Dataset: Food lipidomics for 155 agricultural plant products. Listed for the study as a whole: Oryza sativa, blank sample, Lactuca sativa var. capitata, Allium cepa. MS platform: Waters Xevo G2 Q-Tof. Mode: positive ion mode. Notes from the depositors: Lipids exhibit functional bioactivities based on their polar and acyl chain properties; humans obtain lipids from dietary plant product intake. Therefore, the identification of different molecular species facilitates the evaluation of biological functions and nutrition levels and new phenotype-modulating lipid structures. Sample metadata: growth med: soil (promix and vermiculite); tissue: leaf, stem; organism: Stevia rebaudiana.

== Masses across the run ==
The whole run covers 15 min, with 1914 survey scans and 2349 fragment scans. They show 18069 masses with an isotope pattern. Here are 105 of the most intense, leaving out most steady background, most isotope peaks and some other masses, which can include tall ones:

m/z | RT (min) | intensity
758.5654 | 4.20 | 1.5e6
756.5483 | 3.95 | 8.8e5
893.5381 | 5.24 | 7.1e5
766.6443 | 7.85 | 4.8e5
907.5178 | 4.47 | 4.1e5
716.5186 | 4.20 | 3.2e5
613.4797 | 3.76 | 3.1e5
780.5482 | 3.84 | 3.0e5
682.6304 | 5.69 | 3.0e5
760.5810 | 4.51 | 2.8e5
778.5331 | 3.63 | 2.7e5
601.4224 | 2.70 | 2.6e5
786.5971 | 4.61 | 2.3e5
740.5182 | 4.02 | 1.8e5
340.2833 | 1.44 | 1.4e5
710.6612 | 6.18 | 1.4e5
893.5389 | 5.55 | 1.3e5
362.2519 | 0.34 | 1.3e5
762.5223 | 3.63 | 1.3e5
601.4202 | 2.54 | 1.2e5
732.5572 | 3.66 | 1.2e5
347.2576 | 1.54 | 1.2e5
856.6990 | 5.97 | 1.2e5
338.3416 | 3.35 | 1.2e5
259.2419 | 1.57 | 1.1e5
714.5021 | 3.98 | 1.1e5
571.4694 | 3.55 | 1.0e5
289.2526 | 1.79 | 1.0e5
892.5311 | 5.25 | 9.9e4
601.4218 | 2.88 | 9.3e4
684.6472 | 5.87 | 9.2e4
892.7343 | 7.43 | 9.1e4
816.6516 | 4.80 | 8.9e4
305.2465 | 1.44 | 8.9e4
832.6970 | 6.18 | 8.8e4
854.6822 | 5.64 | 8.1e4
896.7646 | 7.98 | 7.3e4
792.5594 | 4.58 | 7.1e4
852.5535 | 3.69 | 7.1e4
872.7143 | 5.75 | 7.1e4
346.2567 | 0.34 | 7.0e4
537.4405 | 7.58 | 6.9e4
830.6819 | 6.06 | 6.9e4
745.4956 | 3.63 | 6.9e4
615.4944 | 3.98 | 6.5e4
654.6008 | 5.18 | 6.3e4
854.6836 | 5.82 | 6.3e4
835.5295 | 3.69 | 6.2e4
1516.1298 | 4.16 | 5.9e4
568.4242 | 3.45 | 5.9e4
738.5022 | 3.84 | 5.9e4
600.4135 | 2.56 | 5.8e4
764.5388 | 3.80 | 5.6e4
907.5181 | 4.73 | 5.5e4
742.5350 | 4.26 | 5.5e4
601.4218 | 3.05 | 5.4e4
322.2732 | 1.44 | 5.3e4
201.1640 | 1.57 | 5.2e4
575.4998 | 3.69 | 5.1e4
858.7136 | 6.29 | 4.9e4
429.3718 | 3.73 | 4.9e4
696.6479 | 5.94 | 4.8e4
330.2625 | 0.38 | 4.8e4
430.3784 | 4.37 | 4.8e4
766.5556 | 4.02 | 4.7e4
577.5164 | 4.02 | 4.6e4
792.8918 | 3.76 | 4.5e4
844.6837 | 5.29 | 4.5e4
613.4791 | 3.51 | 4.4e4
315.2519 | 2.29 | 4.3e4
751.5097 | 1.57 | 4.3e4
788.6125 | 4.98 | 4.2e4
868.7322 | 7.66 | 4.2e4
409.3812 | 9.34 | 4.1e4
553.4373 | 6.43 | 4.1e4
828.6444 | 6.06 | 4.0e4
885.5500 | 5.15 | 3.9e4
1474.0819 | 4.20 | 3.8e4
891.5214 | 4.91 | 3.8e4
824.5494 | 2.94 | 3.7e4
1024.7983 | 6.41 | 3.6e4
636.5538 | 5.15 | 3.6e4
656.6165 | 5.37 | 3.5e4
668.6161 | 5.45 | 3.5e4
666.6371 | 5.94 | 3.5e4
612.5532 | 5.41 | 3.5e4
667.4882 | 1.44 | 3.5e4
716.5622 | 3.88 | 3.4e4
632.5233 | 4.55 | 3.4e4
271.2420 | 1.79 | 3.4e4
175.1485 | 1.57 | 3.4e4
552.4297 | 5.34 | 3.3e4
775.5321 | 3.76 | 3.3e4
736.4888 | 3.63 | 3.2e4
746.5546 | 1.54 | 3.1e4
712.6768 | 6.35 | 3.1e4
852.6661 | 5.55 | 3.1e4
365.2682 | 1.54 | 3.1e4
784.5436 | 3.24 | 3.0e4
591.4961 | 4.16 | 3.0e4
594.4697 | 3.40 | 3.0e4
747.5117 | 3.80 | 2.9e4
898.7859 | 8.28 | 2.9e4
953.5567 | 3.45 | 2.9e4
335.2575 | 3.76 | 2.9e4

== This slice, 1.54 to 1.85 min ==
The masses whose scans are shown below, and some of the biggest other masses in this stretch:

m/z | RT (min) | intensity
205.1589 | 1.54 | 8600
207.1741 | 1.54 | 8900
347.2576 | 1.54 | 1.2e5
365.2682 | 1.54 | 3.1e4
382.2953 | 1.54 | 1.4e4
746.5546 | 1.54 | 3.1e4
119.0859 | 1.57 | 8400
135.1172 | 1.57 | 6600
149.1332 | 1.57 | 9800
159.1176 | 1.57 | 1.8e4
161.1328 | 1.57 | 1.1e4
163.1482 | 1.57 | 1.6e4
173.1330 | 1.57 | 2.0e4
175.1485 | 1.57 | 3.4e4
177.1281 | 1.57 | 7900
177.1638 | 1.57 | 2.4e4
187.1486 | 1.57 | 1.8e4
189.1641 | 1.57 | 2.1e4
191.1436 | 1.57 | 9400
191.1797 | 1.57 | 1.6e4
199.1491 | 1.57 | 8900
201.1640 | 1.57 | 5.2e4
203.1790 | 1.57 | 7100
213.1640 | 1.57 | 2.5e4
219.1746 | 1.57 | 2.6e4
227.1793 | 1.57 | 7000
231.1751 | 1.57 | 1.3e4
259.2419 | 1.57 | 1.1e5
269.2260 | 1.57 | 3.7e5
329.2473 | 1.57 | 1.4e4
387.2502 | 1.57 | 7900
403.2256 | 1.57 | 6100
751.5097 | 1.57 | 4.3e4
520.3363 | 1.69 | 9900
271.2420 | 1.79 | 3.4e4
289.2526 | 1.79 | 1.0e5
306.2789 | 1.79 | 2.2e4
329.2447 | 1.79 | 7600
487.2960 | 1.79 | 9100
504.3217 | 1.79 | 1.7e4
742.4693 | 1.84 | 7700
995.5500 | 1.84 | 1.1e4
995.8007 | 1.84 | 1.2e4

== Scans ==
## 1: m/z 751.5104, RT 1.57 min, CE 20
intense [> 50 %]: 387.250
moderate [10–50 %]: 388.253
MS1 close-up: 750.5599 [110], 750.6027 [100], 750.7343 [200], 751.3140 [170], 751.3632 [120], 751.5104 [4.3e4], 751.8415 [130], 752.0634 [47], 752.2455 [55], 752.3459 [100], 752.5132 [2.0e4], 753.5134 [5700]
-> Tentative composition C44H72NaO8+.

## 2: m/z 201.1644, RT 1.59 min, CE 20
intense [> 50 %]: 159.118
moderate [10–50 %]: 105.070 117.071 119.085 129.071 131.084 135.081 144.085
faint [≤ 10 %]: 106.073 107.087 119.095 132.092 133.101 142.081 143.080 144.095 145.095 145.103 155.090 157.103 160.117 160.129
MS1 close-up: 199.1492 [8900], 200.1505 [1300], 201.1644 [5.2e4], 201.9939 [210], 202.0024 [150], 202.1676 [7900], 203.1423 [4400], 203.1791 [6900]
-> The ion is C15H21+.
Annotated peaks:
159.118 = C12H15+ (loss of C3H6)
157.103 = C12H13+ (loss of C3H8)
145.103 = C11H13+ (loss of C4H8)
133.101 = C10H13+ (loss of C5H8)
131.084 = C10H11+ (loss of C5H10)
129.071 = C10H9+ (loss of C5H12)
119.085 = C9H11+ (loss of C6H10)
117.071 = C9H9+ (loss of C6H12)
107.087 = C8H11+ (loss of C7H10)
105.070 = C8H9+ (loss of C7H12)

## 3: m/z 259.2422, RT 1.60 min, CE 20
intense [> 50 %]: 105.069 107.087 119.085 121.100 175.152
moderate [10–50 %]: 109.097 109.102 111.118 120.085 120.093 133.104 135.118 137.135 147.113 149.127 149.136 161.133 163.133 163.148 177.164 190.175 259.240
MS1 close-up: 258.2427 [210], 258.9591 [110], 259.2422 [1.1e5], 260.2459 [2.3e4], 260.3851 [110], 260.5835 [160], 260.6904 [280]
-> The ion is C19H31+.
Annotated peaks:
259.240 = C19H31+ precursor
177.164 = C13H21+ (loss of C6H10)
163.148 = C12H19+ (loss of C7H12)
161.133 = C12H17+ (loss of C7H14)
135.118 = C10H15+
119.085 = C9H11+
111.118 = C8H15+
109.102 = C8H13+
107.087 = C8H11+
105.069 = C8H9+

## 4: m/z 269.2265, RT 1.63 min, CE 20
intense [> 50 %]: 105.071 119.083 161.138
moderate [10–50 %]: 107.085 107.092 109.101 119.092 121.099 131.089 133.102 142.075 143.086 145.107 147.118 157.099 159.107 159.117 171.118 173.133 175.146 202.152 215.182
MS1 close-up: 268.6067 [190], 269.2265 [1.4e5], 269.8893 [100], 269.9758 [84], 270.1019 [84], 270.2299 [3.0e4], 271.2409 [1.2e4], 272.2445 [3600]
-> Tentative composition C20H29+. Some main peaks are unassigned, so the spectrum may be mixed.

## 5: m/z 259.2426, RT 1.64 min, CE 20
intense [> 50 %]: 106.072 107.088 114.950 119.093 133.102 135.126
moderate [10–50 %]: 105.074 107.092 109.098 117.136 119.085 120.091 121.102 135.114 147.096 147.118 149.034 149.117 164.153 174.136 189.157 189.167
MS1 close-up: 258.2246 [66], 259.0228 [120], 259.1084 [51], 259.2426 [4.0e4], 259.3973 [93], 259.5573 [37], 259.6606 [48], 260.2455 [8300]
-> The ion is C19H31+. This scan alone may not settle the call. Some main peaks are unassigned, so the spectrum may be mixed.

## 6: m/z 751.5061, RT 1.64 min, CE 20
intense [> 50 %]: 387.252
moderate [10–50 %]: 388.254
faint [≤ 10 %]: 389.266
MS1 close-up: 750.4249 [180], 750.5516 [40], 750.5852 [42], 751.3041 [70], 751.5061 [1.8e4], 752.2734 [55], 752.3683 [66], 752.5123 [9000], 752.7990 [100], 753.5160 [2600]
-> Tentative composition C44H72NaO8+. This scan alone may not settle the call.

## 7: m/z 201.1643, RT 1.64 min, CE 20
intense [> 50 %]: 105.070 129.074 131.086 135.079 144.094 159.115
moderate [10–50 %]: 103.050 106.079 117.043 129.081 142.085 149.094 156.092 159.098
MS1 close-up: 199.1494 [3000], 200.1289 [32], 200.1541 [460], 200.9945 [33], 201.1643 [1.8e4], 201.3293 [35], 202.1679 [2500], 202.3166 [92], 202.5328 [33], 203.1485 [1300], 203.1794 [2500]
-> The ion is C15H21+. This scan alone may not settle the call. Some main peaks are unassigned, so the spectrum may be mixed.

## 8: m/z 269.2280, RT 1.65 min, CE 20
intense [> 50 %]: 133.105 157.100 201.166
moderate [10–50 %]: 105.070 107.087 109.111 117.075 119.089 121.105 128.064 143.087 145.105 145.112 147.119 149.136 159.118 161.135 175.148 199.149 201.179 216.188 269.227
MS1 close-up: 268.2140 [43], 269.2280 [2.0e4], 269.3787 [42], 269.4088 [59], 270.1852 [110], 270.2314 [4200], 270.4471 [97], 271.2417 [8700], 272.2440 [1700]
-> The ion is C20H29+. This ion alone may not settle the call.
Annotated peaks:
269.227 = C20H29+ precursor
199.149 = C15H19+ (loss of C5H10)
175.148 = C13H19+ (loss of C7H10)
159.118 = C12H15+
157.100 = C12H13+
147.119 = C11H15+
143.087 = C11H11+
107.087 = C8H11+
105.070 = C8H9+

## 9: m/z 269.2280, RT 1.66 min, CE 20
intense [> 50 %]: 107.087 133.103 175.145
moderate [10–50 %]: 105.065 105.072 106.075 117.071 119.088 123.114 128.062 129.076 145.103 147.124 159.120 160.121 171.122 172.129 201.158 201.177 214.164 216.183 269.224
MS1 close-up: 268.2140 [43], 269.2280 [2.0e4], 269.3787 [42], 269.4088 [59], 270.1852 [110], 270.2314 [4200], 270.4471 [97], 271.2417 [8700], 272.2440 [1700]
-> The ion is C20H29+. This ion alone may not settle the call. Some main peaks are unassigned, so the spectrum may be mixed.

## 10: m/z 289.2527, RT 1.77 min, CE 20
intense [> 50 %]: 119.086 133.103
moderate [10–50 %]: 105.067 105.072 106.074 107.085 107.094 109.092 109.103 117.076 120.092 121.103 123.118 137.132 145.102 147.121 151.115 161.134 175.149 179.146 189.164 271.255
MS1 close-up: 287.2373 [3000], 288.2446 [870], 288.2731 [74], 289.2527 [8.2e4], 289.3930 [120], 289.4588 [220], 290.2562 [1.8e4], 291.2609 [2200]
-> The ion is C20H33O+.
Chance of each structure for C20H32O [M+H]+:
0.07 C=C(C)C1CCC2(C)CC=C(C)CCC3OC3(C)CCC12
0.05 C=CC(C)=CCC1C(=C)CCC2C(C)(CO)CCCC12C
0.88 something else
Annotated peaks:
189.164 = C14H21+
175.149 = C13H19+
161.134 = C12H17+
145.102 = C11H13+
137.132 = C10H17+
123.118 = C9H15+
119.086 = C9H11+
109.103 = C8H13+
107.085 = C8H11+

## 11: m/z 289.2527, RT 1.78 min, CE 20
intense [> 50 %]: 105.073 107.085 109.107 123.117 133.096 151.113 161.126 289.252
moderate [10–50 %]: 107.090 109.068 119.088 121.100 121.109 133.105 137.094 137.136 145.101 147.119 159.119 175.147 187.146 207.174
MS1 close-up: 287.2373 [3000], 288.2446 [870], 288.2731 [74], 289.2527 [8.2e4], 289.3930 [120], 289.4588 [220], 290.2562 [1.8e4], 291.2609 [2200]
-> The ion is C20H33O+. Some main peaks are unassigned, so the spectrum may be mixed.

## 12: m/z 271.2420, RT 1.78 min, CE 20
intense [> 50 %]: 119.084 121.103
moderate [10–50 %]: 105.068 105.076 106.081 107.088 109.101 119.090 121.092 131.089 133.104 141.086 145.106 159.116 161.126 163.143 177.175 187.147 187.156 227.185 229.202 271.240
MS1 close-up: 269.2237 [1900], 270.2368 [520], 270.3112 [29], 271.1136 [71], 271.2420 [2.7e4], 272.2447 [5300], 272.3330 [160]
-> Tentative composition C20H31+. Some main peaks are unassigned, so the spectrum may be mixed.

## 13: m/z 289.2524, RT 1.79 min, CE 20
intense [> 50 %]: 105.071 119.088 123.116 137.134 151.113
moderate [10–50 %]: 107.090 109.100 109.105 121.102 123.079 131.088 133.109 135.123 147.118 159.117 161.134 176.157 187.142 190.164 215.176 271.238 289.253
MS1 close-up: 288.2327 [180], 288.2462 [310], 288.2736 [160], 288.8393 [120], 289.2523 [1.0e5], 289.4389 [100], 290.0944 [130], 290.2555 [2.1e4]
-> The ion is C20H33O+. Class: Prenol lipids.
Annotated peaks:
289.253 = C20H33O+ precursor
161.134 = C12H17+
159.117 = C12H15+
151.113 = C10H15O+
147.118 = C11H15+
137.134 = C10H17+
123.116 = C9H15+
123.079 = C8H11O+
109.100 = C8H13+
105.071 = C8H9+

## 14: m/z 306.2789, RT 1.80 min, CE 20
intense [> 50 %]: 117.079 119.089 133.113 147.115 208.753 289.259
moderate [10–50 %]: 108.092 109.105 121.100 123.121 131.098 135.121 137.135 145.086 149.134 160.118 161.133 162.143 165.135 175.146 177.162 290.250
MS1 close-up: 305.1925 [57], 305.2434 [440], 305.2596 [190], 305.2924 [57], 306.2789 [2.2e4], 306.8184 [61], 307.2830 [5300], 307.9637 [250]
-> The ion is C20H36NO+. This ion alone may not settle the call. Some main peaks are unassigned, so the spectrum may be mixed.

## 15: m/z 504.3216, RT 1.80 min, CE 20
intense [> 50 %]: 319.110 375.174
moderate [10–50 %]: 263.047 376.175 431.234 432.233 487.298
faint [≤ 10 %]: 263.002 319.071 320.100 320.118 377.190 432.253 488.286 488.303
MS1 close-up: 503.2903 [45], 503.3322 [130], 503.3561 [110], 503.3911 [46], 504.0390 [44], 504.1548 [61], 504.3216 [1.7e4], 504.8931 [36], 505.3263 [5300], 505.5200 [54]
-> [M+NH4]+ of C29H43O4P; best candidate, uncertain: CC(C)(C)c1cc2c(c(C(C)(C)C)c1)OP(=O)(O)Oc1c(cc(C(C)(C)C)cc1C(C)(C)C)C2.
Chance of each structure for C29H43O4P [M+NH4]+:
0.60 CC(C)(C)c1cc2c(c(C(C)(C)C)c1)OP(=O)(O)Oc1c(cc(C(C)(C)C)cc1C(C)(C)C)C2
0.40 something else
Annotated peaks:
487.298 = C29H44O4P+ (loss of NH3)
432.233 = C24H35NO4P+ (loss of C5H12)
431.234 = C25H36O4P+ (loss of C4H11N)
377.190 = C21H30O4P+
375.174 = C21H28O4P+
319.110 = C17H20O4P+

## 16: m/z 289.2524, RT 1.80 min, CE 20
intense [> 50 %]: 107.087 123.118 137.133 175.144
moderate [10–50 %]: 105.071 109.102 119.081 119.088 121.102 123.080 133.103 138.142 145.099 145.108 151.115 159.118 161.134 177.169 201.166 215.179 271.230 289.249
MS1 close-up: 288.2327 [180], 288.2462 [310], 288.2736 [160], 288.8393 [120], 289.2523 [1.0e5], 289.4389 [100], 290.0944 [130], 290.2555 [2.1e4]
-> The ion is C20H33O+. Class: Prenol lipids.
Annotated peaks:
215.179 = C16H23+ (loss of C4H10O)
201.166 = C15H21+ (loss of C5H12O)
161.134 = C12H17+
159.118 = C12H15+
137.133 = C10H17+
133.103 = C10H13+
123.118 = C9H15+
123.080 = C8H11O+
109.102 = C8H13+
107.087 = C8H11+
105.071 = C8H9+

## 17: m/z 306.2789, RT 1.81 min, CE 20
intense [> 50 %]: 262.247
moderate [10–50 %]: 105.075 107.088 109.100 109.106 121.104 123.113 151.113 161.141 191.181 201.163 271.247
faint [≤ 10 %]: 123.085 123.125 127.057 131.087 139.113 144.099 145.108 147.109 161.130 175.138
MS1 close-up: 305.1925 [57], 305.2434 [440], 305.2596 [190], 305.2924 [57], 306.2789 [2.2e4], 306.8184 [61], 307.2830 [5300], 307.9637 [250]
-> The ion is C20H36NO+. This ion alone may not settle the call. Some main peaks are unassigned, so the spectrum may be mixed.

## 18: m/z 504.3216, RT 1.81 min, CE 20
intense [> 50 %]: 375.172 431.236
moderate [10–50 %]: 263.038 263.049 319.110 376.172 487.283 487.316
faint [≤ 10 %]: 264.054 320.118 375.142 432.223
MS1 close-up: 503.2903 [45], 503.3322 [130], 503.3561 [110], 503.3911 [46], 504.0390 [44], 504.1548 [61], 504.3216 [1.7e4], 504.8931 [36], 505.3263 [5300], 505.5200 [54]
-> [M+NH4]+ of C29H43O4P; best candidate, uncertain: CC(C)(C)c1cc2c(c(C(C)(C)C)c1)OP(=O)(O)Oc1c(cc(C(C)(C)C)cc1C(C)(C)C)C2.
Chance of each structure for C29H43O4P [M+NH4]+:
0.59 CC(C)(C)c1cc2c(c(C(C)(C)C)c1)OP(=O)(O)Oc1c(cc(C(C)(C)C)cc1C(C)(C)C)C2
0.41 something else
Annotated peaks:
431.236 = C25H36O4P+ (loss of C4H11N)
375.172 = C21H28O4P+
319.110 = C17H20O4P+

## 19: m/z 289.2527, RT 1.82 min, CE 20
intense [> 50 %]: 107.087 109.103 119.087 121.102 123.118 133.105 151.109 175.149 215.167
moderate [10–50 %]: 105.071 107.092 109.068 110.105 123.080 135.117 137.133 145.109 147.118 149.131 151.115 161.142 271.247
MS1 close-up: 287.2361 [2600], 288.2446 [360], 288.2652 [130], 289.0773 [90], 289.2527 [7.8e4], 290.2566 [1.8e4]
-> The ion is C20H33O+.
Annotated peaks:
175.149 = C13H19+
149.131 = C11H17+
147.118 = C11H15+
137.133 = C10H17+
135.117 = C10H15+
123.118 = C9H15+
123.080 = C8H11O+
119.087 = C9H11+
109.103 = C8H13+
107.087 = C8H11+
105.071 = C8H9+

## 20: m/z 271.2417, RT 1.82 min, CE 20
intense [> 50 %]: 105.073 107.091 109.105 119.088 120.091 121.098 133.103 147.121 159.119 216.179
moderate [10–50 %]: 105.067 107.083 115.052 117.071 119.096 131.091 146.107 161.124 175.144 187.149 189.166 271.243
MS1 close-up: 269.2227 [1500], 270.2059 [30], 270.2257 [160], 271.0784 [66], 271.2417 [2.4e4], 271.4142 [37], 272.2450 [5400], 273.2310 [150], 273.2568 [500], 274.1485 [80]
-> Tentative composition C20H31+. Some main peaks are unassigned, so the spectrum may be mixed.

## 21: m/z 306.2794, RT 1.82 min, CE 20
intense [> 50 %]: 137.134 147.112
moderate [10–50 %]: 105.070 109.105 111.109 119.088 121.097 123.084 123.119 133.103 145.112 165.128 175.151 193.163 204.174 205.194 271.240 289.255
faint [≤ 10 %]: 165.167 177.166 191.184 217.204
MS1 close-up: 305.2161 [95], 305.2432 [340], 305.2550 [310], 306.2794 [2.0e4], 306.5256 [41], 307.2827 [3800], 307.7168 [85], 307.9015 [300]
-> Tentative composition C20H36NO+. Some main peaks are unassigned, so the spectrum may be mixed.

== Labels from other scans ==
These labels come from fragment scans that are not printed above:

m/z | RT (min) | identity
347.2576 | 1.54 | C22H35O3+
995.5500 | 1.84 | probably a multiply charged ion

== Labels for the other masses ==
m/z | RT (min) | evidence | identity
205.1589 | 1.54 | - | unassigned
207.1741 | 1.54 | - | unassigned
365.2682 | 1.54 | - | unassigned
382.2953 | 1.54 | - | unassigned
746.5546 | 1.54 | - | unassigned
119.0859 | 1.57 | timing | probably an in-source fragment of the molecule that gives 259.2419 (C19H31+)
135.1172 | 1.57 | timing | probably an in-source fragment of the molecule that gives 259.2419 (C19H31+)
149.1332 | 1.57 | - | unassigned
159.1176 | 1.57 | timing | probably an in-source fragment of the molecule that gives 269.2260 (tentatively C20H29+)
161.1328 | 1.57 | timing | probably an in-source fragment of the molecule that gives 259.2419 (C19H31+)
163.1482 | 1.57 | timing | probably an in-source fragment of the molecule that gives 259.2419 (C19H31+)
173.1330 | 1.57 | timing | probably an in-source fragment of the molecule that gives 269.2260 (tentatively C20H29+)
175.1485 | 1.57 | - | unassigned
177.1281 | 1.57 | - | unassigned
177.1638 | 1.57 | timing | probably an in-source fragment of the molecule that gives 259.2419 (C19H31+)
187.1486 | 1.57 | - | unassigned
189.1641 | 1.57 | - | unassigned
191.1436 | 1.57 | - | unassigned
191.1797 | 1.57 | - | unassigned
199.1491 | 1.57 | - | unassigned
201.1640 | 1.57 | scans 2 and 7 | C15H21+
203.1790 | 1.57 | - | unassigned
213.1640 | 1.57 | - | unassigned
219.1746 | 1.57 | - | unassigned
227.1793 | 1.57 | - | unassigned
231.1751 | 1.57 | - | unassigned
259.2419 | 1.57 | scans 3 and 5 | C19H31+
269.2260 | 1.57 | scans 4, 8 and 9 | tentatively C20H29+ (the spectrum may be mixed)
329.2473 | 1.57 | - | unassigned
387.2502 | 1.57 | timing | probably an in-source fragment of the molecule that gives 751.5097 (tentatively C44H72NaO8+)
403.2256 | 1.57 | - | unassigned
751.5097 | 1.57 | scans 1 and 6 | tentatively C44H72NaO8+
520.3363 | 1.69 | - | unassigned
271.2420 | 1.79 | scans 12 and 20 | tentatively C20H31+ (the spectrum may be mixed)
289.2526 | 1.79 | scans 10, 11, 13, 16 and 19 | C20H33O+
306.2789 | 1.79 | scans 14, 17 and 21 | probably C20H36NO+ (the spectrum may be mixed)
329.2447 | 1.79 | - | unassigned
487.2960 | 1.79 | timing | probably [M+H]+ of the molecule that gives 504.3217 (C29H43O4P), usually a lab contaminant
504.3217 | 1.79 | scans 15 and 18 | tentatively CC(C)(C)c1cc2c(c(C(C)(C)C)c1)OP(=O)(O)Oc1c(cc(C(C)(C)C)cc1C(C)(C)C)C2, C29H43O4P [M+NH4]+, usually a lab contaminant
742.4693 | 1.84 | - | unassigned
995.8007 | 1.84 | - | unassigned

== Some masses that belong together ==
- At 1.79 min, 2 masses probably come from one molecule, tentatively CC(C)(C)c1cc2c(c(C(C)(C)C)c1)OP(=O)(O)Oc1c(cc(C(C)(C)C)cc1C(C)(C)C)C2 (C29H43O4P), usually a lab contaminant: 504.3217 [M+NH4]+ and 487.2960 [M+H]+.